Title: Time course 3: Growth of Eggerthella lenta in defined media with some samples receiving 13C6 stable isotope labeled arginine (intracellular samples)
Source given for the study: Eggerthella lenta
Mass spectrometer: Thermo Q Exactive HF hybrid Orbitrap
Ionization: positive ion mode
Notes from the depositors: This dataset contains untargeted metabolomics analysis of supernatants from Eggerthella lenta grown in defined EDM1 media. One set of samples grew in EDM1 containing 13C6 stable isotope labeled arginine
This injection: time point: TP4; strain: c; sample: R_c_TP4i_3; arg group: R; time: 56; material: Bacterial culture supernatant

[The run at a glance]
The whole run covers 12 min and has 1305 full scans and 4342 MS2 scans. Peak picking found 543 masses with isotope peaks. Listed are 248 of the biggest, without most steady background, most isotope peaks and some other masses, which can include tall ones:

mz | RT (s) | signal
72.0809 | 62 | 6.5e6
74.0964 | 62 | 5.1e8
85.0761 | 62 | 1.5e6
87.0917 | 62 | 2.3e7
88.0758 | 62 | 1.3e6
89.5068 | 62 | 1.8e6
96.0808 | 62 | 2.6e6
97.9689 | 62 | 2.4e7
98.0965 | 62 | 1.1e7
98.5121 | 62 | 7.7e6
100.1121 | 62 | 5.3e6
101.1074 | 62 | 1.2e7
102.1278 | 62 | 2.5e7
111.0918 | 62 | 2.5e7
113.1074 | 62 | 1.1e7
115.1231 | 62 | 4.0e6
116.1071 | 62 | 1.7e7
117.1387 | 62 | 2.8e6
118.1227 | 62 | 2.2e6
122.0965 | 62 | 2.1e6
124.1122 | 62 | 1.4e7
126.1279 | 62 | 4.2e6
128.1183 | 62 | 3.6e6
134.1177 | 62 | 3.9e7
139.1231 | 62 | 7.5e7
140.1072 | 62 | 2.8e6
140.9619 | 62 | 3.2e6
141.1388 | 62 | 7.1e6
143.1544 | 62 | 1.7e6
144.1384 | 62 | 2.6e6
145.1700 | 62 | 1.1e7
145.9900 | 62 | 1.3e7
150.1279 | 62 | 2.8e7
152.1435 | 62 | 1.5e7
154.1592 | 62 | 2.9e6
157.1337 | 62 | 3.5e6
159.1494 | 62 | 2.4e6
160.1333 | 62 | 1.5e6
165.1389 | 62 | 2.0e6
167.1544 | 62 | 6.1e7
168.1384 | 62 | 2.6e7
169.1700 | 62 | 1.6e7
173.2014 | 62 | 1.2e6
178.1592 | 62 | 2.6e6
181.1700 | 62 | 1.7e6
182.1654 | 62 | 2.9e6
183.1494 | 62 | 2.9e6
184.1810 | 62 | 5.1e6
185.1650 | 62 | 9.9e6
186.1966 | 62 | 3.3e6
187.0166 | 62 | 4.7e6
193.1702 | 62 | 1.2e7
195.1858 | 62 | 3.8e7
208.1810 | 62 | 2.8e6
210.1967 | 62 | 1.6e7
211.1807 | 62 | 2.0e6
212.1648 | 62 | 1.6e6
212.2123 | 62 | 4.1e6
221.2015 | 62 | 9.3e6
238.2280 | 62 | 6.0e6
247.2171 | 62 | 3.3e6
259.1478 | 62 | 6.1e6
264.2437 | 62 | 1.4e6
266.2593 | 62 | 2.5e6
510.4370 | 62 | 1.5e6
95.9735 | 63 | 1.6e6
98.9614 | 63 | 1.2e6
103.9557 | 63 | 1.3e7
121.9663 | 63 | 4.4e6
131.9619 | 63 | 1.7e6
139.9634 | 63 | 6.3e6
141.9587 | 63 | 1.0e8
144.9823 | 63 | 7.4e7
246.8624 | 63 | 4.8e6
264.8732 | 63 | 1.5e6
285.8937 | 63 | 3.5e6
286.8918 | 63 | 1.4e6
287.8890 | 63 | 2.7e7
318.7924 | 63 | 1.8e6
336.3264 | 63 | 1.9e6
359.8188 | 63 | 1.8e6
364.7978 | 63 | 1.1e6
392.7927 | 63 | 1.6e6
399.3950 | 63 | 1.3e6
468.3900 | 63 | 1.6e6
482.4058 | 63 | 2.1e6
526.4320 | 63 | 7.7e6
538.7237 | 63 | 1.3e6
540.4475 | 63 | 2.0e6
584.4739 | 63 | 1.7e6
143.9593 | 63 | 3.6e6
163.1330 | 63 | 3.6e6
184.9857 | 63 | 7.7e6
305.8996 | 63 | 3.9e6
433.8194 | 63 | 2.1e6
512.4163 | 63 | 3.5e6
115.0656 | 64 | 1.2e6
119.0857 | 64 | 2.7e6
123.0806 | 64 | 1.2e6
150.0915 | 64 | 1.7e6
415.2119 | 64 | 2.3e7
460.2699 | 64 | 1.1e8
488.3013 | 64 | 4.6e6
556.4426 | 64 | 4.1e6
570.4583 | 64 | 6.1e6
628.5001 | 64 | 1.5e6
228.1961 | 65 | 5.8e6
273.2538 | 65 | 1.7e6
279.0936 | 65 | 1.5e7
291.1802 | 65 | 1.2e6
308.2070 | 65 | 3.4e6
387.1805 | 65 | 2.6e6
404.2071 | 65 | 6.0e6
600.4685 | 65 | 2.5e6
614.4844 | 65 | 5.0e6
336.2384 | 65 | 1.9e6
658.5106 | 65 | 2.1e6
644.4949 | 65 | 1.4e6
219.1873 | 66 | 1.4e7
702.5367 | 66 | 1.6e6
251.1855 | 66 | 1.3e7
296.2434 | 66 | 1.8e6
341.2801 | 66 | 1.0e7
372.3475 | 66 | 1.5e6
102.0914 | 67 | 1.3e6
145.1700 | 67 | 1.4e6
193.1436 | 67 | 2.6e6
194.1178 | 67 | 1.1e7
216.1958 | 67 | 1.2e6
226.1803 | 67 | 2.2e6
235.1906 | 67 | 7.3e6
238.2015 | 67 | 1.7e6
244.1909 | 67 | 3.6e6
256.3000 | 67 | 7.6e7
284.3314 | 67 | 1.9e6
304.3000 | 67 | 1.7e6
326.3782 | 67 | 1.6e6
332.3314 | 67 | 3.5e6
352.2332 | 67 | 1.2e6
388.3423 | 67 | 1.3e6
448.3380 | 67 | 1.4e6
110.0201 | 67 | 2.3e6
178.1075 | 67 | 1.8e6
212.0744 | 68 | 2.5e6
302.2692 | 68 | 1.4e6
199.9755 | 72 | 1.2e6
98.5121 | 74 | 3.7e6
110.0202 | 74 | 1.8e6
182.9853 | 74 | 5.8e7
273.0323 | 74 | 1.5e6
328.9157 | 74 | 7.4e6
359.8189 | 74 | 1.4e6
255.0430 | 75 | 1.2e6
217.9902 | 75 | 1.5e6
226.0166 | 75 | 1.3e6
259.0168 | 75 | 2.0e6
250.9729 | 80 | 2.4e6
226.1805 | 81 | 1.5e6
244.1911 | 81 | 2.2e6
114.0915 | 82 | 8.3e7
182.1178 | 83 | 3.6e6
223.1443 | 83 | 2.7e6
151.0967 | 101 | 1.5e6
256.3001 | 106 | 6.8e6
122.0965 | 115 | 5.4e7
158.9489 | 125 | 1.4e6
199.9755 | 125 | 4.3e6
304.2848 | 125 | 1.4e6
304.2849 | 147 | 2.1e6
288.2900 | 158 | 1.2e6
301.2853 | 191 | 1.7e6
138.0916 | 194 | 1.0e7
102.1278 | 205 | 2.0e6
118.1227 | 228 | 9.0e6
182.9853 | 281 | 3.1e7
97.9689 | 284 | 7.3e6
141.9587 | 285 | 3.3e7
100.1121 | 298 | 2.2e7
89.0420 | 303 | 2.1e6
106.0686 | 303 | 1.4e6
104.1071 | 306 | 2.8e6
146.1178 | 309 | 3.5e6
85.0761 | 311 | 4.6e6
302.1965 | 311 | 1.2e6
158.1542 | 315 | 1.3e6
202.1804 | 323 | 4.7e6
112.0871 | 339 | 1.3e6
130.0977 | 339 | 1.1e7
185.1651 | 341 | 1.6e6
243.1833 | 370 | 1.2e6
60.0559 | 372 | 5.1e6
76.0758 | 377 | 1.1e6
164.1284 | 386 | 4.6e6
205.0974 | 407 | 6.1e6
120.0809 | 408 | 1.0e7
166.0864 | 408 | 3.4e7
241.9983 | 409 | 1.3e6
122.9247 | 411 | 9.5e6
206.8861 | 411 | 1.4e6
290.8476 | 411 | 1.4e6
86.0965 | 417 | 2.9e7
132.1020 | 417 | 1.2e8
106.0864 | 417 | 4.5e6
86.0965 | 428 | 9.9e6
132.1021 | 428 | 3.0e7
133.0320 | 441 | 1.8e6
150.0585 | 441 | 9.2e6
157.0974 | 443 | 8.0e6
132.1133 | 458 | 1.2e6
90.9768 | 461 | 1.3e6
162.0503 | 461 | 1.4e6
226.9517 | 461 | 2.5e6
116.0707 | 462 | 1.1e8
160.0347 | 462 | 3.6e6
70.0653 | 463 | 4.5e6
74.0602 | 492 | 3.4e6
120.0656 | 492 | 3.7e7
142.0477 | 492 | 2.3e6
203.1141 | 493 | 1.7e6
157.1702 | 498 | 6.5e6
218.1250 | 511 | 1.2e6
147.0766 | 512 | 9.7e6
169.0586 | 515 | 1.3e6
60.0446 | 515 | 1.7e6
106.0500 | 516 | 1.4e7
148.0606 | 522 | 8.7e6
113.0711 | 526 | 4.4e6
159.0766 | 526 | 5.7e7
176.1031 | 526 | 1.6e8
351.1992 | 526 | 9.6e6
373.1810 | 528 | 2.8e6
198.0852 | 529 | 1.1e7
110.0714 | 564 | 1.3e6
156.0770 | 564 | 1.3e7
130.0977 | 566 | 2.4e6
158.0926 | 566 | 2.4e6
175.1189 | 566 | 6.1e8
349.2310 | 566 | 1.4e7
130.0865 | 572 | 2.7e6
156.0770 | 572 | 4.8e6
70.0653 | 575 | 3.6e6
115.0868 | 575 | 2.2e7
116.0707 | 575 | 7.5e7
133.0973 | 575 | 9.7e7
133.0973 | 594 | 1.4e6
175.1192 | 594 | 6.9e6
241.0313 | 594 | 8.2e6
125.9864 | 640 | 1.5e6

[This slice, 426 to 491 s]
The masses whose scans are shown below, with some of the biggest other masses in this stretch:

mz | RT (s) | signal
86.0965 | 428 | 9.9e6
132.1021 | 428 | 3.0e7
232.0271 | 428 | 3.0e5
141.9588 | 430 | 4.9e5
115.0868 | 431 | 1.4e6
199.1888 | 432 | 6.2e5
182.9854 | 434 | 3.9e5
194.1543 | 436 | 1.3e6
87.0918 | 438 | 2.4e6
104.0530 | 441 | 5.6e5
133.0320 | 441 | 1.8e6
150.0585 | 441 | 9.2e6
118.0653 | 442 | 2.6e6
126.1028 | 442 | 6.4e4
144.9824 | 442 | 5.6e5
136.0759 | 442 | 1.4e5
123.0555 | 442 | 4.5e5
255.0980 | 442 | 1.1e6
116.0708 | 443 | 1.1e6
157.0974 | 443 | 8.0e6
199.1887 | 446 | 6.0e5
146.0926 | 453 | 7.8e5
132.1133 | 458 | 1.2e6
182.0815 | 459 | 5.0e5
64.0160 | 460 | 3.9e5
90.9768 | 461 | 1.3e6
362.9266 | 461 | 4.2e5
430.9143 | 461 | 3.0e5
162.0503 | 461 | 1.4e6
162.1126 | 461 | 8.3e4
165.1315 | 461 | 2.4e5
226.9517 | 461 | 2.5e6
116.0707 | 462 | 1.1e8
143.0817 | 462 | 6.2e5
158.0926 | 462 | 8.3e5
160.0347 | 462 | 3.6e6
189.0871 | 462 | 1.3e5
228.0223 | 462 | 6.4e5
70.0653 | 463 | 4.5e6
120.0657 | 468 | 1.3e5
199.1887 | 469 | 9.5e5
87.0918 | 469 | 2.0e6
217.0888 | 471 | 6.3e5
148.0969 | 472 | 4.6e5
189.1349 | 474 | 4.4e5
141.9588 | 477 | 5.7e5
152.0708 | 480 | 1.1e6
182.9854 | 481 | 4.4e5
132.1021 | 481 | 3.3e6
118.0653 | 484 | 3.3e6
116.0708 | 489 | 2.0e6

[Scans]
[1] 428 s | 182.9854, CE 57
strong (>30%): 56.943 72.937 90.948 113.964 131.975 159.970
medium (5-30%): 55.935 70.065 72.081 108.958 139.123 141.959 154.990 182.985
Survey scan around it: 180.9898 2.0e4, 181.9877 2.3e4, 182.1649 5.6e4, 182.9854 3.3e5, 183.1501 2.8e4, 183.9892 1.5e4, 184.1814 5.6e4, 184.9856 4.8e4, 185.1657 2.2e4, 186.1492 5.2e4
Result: Reads as inorganic or metal-containing ion. (p = 0.80)

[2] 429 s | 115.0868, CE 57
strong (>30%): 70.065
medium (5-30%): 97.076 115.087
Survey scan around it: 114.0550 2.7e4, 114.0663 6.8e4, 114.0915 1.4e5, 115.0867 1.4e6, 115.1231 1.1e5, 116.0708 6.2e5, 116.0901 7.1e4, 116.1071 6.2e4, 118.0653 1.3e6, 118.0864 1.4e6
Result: The ion is C5H11N2O+. (p = 1.00). Likely class: Carboxylic acids and derivatives.
Structure candidates, most likely first: 3-aminopiperidin-2-one, NC1CCCNC1=O as [M+H]+, p=34%; Ornithine, NCCCC(N)C(=O)O as [M+H-H2O]+, p=28%; prolinamide, NC(=O)C1CCCN1 as [M+H]+, p=7%; not listed, p=31%
Peaks: 115.087 C5H11N2O+ precursor; 97.076 C5H9N2+ loss of H2O; 70.065 C4H8N+ loss of CH3NO

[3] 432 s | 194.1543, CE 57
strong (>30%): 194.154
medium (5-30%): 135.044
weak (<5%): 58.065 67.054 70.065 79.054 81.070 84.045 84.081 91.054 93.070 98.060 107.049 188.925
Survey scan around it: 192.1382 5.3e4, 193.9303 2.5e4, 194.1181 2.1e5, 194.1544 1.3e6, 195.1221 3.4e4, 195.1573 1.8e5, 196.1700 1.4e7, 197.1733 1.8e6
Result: Likely formula C12H19NO ([M+H]+, ion C12H20NO+). (p = 0.75).
Structure candidates for C12H19NO [M+H]+, most likely first: 1-azatricyclo[7.3.1.05,13]tridecan-2-one, O=C1CCC2CCCC3CCCN1C32, p=17%; not listed, p=83%
Peaks: 194.154 C12H20NO+ precursor; 107.049 C7H7O+ loss of C5H13N; 98.060 C5H8NO+ loss of C7H12; 93.070 C7H9+; 91.054 C7H7+; 84.081 C5H10N+; 84.045 C4H6NO+; 81.070 C6H9+; 79.054 C6H7+; 70.065 C4H8N+; 67.054 C5H7+; 58.065 C3H8N+

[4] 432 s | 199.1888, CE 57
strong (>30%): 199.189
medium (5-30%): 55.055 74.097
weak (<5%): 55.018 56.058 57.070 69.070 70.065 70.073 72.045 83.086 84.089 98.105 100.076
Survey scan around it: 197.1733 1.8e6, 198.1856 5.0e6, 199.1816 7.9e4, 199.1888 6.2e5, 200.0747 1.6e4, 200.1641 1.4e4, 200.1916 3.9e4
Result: By mass alone: 74.097 C4H12N+.

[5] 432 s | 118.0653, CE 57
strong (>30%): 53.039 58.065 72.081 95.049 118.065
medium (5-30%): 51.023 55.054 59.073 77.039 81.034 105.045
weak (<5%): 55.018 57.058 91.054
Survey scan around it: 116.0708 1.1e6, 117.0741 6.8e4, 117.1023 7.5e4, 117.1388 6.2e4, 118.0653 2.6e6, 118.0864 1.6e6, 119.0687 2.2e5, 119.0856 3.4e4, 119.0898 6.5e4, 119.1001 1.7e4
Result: The ion is C8H8N+.

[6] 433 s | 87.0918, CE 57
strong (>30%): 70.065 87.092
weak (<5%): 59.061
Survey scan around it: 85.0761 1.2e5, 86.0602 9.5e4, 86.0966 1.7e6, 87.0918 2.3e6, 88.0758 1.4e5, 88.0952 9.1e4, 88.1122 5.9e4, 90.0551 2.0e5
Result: Likely formula C4H10N2 ([M+H]+, ion C4H11N2+). (p = 0.83).
Structure candidates for C4H10N2 [M+H]+, most likely first: Piperazine, C1CNCCN1, p=18%; pyrrolidin-3-amine, NC1CCNC1, p=12%; butanimidamide, CCCC(=N)N, p=4%; not listed, p=66%
Peaks: 87.092 C4H11N2+ precursor; 70.065 C4H8N+ loss of NH3; 59.061 C2H7N2+ loss of C2H4

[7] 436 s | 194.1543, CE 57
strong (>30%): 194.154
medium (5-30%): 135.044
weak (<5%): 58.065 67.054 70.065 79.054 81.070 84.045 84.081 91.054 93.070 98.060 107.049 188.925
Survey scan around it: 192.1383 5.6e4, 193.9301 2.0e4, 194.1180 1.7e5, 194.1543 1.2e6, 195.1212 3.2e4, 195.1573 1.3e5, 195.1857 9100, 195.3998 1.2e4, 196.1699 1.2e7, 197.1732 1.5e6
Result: Likely formula C12H19NO ([M+H]+, ion C12H20NO+). (p = 0.75).
Structure candidates for C12H19NO [M+H]+, most likely first: 1-azatricyclo[7.3.1.05,13]tridecan-2-one, O=C1CCC2CCCC3CCCN1C32, p=17%; not listed, p=83%
Peaks: 194.154 C12H20NO+ precursor; 107.049 C7H7O+ loss of C5H13N; 98.060 C5H8NO+ loss of C7H12; 93.070 C7H9+; 91.054 C7H7+; 84.081 C5H10N+; 84.045 C4H6NO+; 81.070 C6H9+; 79.054 C6H7+; 70.065 C4H8N+; 67.054 C5H7+; 58.065 C3H8N+

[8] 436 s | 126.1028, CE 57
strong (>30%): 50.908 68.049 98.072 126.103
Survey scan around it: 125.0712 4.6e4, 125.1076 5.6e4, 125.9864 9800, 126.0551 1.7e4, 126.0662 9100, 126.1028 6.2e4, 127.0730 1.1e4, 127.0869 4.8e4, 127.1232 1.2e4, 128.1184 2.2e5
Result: Likely formula C6H11N3 ([M+H]+, ion C6H12N3+). (p = 0.83).
Structure candidates for C6H11N3 [M+H]+, most likely first: 1-Methylhistamine, Cn1cnc(CCN)c1, p=34%; 4-ethyl-5-methyl-1H-imidazol-2-amine, CCc1nc(N)[nH]c1C, p=3%; not listed, p=63%
Peaks: 126.103 C6H12N3+ precursor; 98.072 C4H8N3+ loss of C2H4; 68.049 C4H6N+ loss of C2H6N2

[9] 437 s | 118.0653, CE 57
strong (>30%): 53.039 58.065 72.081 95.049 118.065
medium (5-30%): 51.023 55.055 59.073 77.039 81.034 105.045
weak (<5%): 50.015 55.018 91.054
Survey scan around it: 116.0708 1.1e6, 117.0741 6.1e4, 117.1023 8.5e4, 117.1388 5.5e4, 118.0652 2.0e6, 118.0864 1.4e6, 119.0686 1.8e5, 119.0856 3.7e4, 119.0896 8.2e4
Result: The ion is C8H8N+.

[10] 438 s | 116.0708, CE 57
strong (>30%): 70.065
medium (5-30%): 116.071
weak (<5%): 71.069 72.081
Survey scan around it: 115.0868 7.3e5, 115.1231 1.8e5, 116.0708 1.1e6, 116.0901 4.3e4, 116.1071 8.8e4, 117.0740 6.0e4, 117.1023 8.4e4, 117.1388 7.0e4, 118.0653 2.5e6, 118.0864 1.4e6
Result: Likely formula C5H9NO2 ([M+H]+, ion C5H10NO2+). (p = 0.71). Likely class: Carboxylic acids and derivatives.
Structure candidates for C5H9NO2 [M+H]+, most likely first: Proline, O=C(O)C1CCCN1, p=34%; not listed, p=66%
Peaks: 116.071 C5H10NO2+ precursor; 70.065 C4H8N+ loss of CH2O2

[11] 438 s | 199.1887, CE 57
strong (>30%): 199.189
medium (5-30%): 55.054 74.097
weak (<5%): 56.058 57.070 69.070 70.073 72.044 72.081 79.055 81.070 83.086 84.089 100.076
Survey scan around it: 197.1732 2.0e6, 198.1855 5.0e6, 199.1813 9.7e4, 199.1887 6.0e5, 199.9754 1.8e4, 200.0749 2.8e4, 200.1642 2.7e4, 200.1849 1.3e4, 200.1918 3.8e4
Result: By mass alone: 74.097 C4H12N+.

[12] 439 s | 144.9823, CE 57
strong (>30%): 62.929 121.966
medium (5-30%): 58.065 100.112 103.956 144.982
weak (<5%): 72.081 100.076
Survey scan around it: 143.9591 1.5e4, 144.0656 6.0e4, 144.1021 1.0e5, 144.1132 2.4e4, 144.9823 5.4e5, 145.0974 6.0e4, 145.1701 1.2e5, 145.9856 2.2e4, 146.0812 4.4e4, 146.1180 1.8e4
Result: Reads as inorganic or metal-containing ion. (p = 0.80)

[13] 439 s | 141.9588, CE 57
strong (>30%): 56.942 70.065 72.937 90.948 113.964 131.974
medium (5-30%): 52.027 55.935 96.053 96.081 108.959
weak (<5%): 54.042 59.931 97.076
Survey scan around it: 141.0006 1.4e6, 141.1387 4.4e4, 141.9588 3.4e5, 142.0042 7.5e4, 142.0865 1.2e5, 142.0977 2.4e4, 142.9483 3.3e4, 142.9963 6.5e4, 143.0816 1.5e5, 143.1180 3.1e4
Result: Reads as inorganic or metal-containing ion. (p = 0.80)

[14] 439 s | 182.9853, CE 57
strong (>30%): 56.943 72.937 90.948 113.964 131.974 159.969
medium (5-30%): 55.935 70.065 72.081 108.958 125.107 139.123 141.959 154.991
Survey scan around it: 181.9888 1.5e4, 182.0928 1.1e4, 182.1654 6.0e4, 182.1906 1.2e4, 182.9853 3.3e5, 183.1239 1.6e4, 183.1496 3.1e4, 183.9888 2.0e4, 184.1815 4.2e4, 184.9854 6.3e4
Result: Reads as inorganic or metal-containing ion. (p = 0.80)

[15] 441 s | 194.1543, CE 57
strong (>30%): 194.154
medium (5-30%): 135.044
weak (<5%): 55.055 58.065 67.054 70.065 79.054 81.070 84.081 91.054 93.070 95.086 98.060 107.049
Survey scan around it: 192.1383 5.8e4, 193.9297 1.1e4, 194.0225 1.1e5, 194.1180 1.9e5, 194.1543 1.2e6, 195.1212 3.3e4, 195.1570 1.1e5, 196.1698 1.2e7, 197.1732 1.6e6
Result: Likely formula C12H19NO ([M+H]+, ion C12H20NO+). (p = 0.75).
Structure candidates for C12H19NO [M+H]+, most likely first: 1-azatricyclo[7.3.1.05,13]tridecan-2-one, O=C1CCC2CCCC3CCCN1C32, p=17%; not listed, p=83%
Peaks: 194.154 C12H20NO+ precursor; 107.049 C7H7O+ loss of C5H13N; 98.060 C5H8NO+ loss of C7H12; 95.086 C7H11+ loss of C5H9NO; 93.070 C7H9+; 91.054 C7H7+; 84.081 C5H10N+; 81.070 C6H9+; 79.054 C6H7+; 70.065 C4H8N+; 67.054 C5H7+; 58.065 C3H8N+; 55.055 C4H7+

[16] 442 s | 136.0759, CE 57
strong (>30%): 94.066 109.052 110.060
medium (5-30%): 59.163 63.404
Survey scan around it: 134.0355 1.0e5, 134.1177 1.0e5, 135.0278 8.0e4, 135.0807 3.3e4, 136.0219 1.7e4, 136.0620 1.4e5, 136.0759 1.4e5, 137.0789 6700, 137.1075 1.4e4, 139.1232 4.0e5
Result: The ion is C8H10NO+. (p = 1.00) The spectrum may be mixed.
Peaks: 110.060 C6H8NO+ loss of C2H2; 109.052 C6H7NO+•; 94.066 C6H8N+ loss of C2H2O

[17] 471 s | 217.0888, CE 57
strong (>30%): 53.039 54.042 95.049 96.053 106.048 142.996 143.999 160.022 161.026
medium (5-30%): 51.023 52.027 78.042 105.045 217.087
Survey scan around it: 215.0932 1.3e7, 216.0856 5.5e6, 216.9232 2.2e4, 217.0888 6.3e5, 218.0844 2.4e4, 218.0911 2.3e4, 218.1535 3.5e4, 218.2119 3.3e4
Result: Reads as magnesium adduct ion (MgC4H16N3O4Na+). (p = 0.55)

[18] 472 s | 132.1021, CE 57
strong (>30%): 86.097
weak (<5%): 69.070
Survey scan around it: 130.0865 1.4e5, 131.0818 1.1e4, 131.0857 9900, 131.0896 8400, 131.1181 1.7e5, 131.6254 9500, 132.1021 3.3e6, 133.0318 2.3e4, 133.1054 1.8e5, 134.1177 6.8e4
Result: Tentatively Leucine, CC(C)CC(N)C(=O)O or a related isomer (C6H13NO2, [M+H]+). (p = 0.55). Likely class: Carboxylic acids and derivatives.
Peaks: 86.097 C5H12N+ loss of CH2O2; 69.070 C5H9+ loss of CH5NO2

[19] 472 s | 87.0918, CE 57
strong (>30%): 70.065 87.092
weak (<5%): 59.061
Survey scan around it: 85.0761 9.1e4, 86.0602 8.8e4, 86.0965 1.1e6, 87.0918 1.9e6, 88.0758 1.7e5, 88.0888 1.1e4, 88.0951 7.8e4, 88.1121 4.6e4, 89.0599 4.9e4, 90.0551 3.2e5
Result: Likely formula C4H10N2 ([M+H]+, ion C4H11N2+). (p = 0.83).
Structure candidates for C4H10N2 [M+H]+, most likely first: Piperazine, C1CNCCN1, p=18%; pyrrolidin-3-amine, NC1CCNC1, p=12%; butanimidamide, CCCC(=N)N, p=4%; not listed, p=66%
Peaks: 87.092 C4H11N2+ precursor; 70.065 C4H8N+ loss of NH3; 59.061 C2H7N2+ loss of C2H4

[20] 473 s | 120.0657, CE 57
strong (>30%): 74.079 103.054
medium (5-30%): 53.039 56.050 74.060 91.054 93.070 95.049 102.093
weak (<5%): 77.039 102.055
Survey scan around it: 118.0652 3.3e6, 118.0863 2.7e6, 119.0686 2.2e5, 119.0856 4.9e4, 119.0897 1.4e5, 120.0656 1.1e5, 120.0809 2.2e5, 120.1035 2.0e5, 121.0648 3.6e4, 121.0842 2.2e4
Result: The ion is C4H10NO3+. Some main peaks are unassigned, so the spectrum may be mixed. The spectrum may be mixed.

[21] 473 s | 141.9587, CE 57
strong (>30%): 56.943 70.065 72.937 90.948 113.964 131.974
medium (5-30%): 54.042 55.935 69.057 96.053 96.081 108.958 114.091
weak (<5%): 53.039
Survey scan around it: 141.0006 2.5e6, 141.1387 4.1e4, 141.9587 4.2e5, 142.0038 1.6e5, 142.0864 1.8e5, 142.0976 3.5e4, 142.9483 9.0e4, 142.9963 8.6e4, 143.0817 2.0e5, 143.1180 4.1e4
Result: Reads as inorganic or metal-containing ion. (p = 0.80)

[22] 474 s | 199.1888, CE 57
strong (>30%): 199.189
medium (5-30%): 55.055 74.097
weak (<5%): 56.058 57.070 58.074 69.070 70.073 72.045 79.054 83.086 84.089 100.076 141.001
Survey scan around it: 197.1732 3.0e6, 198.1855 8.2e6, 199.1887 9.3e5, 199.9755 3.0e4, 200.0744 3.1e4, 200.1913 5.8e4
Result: Likely Azacyclotridecan-2-one, O=C1CCCCCCCCCCCN1 (C12H23NO, [M+H]+). The selected precursor is its M+1 isotope peak. (p = 0.72)

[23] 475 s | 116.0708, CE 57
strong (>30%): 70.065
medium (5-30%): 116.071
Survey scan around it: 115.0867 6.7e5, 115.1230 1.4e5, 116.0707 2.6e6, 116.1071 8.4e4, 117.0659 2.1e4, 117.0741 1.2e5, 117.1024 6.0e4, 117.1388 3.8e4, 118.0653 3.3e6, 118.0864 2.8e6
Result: Likely formula C5H9NO2 ([M+H]+, ion C5H10NO2+). (p = 0.77). Likely class: Carboxylic acids and derivatives.
Structure candidates for C5H9NO2 [M+H]+, most likely first: Proline, O=C(O)C1CCCN1, p=34%; not listed, p=66%
Peaks: 116.071 C5H10NO2+ precursor; 70.065 C4H8N+ loss of CH2O2

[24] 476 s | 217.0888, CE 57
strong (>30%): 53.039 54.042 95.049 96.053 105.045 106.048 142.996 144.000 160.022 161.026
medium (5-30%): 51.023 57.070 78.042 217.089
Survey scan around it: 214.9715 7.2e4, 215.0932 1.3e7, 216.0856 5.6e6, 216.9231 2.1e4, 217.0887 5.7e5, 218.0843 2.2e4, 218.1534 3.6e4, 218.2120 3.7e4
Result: Reads as magnesium adduct ion (MgC4H16N3O4Na+). (p = 0.55)

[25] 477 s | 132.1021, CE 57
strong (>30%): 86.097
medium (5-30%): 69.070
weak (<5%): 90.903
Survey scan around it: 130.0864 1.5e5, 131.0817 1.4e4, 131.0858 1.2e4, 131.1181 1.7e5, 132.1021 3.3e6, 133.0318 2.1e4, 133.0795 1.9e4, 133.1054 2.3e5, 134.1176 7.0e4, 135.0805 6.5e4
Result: Tentatively Leucine, CC(C)CC(N)C(=O)O or a related isomer (C6H13NO2, [M+H]+). (p = 0.55). Likely class: Carboxylic acids and derivatives.
Peaks: 86.097 C5H12N+ loss of CH2O2; 69.070 C5H9+ loss of CH5NO2

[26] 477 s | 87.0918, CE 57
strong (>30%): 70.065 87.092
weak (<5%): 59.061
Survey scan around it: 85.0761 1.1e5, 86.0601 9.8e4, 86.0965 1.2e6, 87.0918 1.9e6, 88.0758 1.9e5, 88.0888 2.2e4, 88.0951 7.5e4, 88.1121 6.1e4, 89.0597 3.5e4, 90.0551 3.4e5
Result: Likely formula C4H10N2 ([M+H]+, ion C4H11N2+). (p = 0.84).
Peaks: 87.092 C4H11N2+ precursor; 70.065 C4H8N+ loss of NH3; 59.061 C2H7N2+ loss of C2H4

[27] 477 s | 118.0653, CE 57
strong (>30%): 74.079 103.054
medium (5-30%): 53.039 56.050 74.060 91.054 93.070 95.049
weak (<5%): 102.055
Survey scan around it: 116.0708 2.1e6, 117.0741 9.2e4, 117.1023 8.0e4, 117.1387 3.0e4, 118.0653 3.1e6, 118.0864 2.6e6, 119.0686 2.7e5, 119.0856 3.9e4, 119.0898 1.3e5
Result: The ion is C8H8N+. A better scan would help confirm this.

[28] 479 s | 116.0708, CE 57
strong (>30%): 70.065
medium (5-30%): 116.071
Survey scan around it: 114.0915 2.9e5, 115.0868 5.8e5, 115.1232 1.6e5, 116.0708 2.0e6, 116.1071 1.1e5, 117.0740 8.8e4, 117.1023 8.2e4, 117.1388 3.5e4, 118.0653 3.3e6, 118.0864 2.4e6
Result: Likely formula C5H9NO2 ([M+H]+, ion C5H10NO2+). (p = 0.77). Likely class: Carboxylic acids and derivatives.
Structure candidates for C5H9NO2 [M+H]+, most likely first: Proline, O=C(O)C1CCCN1, p=34%; not listed, p=66%
Peaks: 116.071 C5H10NO2+ precursor; 70.065 C4H8N+ loss of CH2O2

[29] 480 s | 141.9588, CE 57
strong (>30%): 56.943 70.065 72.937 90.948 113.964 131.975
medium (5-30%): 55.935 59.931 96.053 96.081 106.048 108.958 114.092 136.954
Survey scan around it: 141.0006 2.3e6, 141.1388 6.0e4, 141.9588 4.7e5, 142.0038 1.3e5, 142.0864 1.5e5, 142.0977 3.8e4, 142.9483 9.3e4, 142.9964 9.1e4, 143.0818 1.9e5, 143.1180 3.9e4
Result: Reads as inorganic or metal-containing ion. (p = 0.80)

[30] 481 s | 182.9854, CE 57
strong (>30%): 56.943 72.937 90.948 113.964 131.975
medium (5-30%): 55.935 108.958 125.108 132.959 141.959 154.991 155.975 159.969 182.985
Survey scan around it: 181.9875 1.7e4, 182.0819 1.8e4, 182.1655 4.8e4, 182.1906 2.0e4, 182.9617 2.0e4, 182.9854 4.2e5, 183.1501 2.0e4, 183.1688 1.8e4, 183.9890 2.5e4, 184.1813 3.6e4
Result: Reads as inorganic or metal-containing ion. (p = 0.80)

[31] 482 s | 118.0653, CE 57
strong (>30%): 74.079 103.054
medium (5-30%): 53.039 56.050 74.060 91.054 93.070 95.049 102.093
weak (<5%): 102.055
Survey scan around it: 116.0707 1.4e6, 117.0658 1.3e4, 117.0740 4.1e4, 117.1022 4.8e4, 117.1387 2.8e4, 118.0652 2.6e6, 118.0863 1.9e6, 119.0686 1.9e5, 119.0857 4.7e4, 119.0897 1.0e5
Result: The ion is C8H8N+. A better scan would help confirm this.

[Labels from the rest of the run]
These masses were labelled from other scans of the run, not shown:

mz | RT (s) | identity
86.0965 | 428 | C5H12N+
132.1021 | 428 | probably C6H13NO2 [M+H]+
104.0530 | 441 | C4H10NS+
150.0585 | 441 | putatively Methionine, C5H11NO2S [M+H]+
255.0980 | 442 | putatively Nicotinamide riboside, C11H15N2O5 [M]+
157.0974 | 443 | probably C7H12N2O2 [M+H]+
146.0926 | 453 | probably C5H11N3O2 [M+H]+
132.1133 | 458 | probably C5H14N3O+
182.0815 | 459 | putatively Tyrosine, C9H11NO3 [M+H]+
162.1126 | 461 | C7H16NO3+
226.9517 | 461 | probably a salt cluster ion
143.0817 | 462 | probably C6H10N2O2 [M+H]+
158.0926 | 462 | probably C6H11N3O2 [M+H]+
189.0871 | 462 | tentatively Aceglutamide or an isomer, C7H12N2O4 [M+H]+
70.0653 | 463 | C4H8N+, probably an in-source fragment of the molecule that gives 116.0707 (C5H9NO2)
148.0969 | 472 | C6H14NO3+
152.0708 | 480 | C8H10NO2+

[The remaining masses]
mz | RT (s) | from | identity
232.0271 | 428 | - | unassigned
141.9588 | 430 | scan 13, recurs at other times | probably an inorganic or metal-containing ion (perhaps background, or a peak's tail)
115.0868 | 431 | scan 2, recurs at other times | C5H11N2O+ (perhaps background, or a peak's tail)
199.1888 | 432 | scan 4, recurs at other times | unassigned (perhaps background, or a peak's tail)
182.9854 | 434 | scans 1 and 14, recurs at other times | probably an inorganic or metal-containing ion (perhaps background, or a peak's tail)
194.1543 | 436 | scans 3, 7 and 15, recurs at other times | probably C12H19NO [M+H]+ (perhaps background, or a peak's tail)
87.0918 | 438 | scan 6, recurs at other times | probably C4H10N2 [M+H]+ (perhaps background, or a peak's tail)
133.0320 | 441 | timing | probably [M+H-NH3]+ of the molecule that gives 150.0585 (putatively Methionine)
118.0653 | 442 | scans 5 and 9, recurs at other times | probably C8H8N+ (perhaps background, or a peak's tail)
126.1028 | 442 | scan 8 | probably C6H11N3 [M+H]+
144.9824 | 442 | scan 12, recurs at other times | probably an inorganic or metal-containing ion (perhaps background, or a peak's tail)
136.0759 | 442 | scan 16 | C8H10NO+ (the spectrum may be mixed)
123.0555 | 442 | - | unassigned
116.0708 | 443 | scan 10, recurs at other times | probably C5H9NO2 [M+H]+ (perhaps background, or a peak's tail)
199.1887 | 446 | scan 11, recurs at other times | unassigned (perhaps background, or a peak's tail)
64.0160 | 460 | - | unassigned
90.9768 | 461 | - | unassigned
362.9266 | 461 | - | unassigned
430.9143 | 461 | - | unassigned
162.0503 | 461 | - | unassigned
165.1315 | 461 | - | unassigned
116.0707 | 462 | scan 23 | probably C5H9NO2 [M+H]+
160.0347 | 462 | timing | probably [M+2Na-H]+ of the molecule that gives 116.0707 (C5H9NO2)
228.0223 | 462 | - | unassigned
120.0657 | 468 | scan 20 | probably C4H10NO3+ (the spectrum may be mixed)
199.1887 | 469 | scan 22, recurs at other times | perhaps an isotope peak of C12H24NO+ (perhaps background, or a peak's tail)
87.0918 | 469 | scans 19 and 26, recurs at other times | probably C4H10N2 [M+H]+ (perhaps background, or a peak's tail)
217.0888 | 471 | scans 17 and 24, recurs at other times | probably a magnesium adduct ion (perhaps background, or a peak's tail)
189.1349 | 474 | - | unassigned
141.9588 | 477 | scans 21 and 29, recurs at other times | probably an inorganic or metal-containing ion (perhaps background, or a peak's tail)
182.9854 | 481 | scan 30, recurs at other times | probably an inorganic or metal-containing ion (perhaps background, or a peak's tail)
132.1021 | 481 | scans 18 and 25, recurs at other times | tentatively Leucine or an isomer, C6H13NO2 [M+H]+ (perhaps background, or a peak's tail)
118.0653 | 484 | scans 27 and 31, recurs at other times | probably C8H8N+ (perhaps background, or a peak's tail)
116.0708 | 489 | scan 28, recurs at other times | probably C5H9NO2 [M+H]+ (perhaps background, or a peak's tail)

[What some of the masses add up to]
- At 441 s, 2 masses probably come from one molecule, putatively Methionine (C5H11NO2S): 150.0585 [M+H]+ and 133.0320 [M+H-NH3]+.
- At 462 s, 3 masses probably come from one molecule, C5H9NO2: 116.0707 [M+H]+, 160.0347 [M+2Na-H]+ and 70.0653 fragment.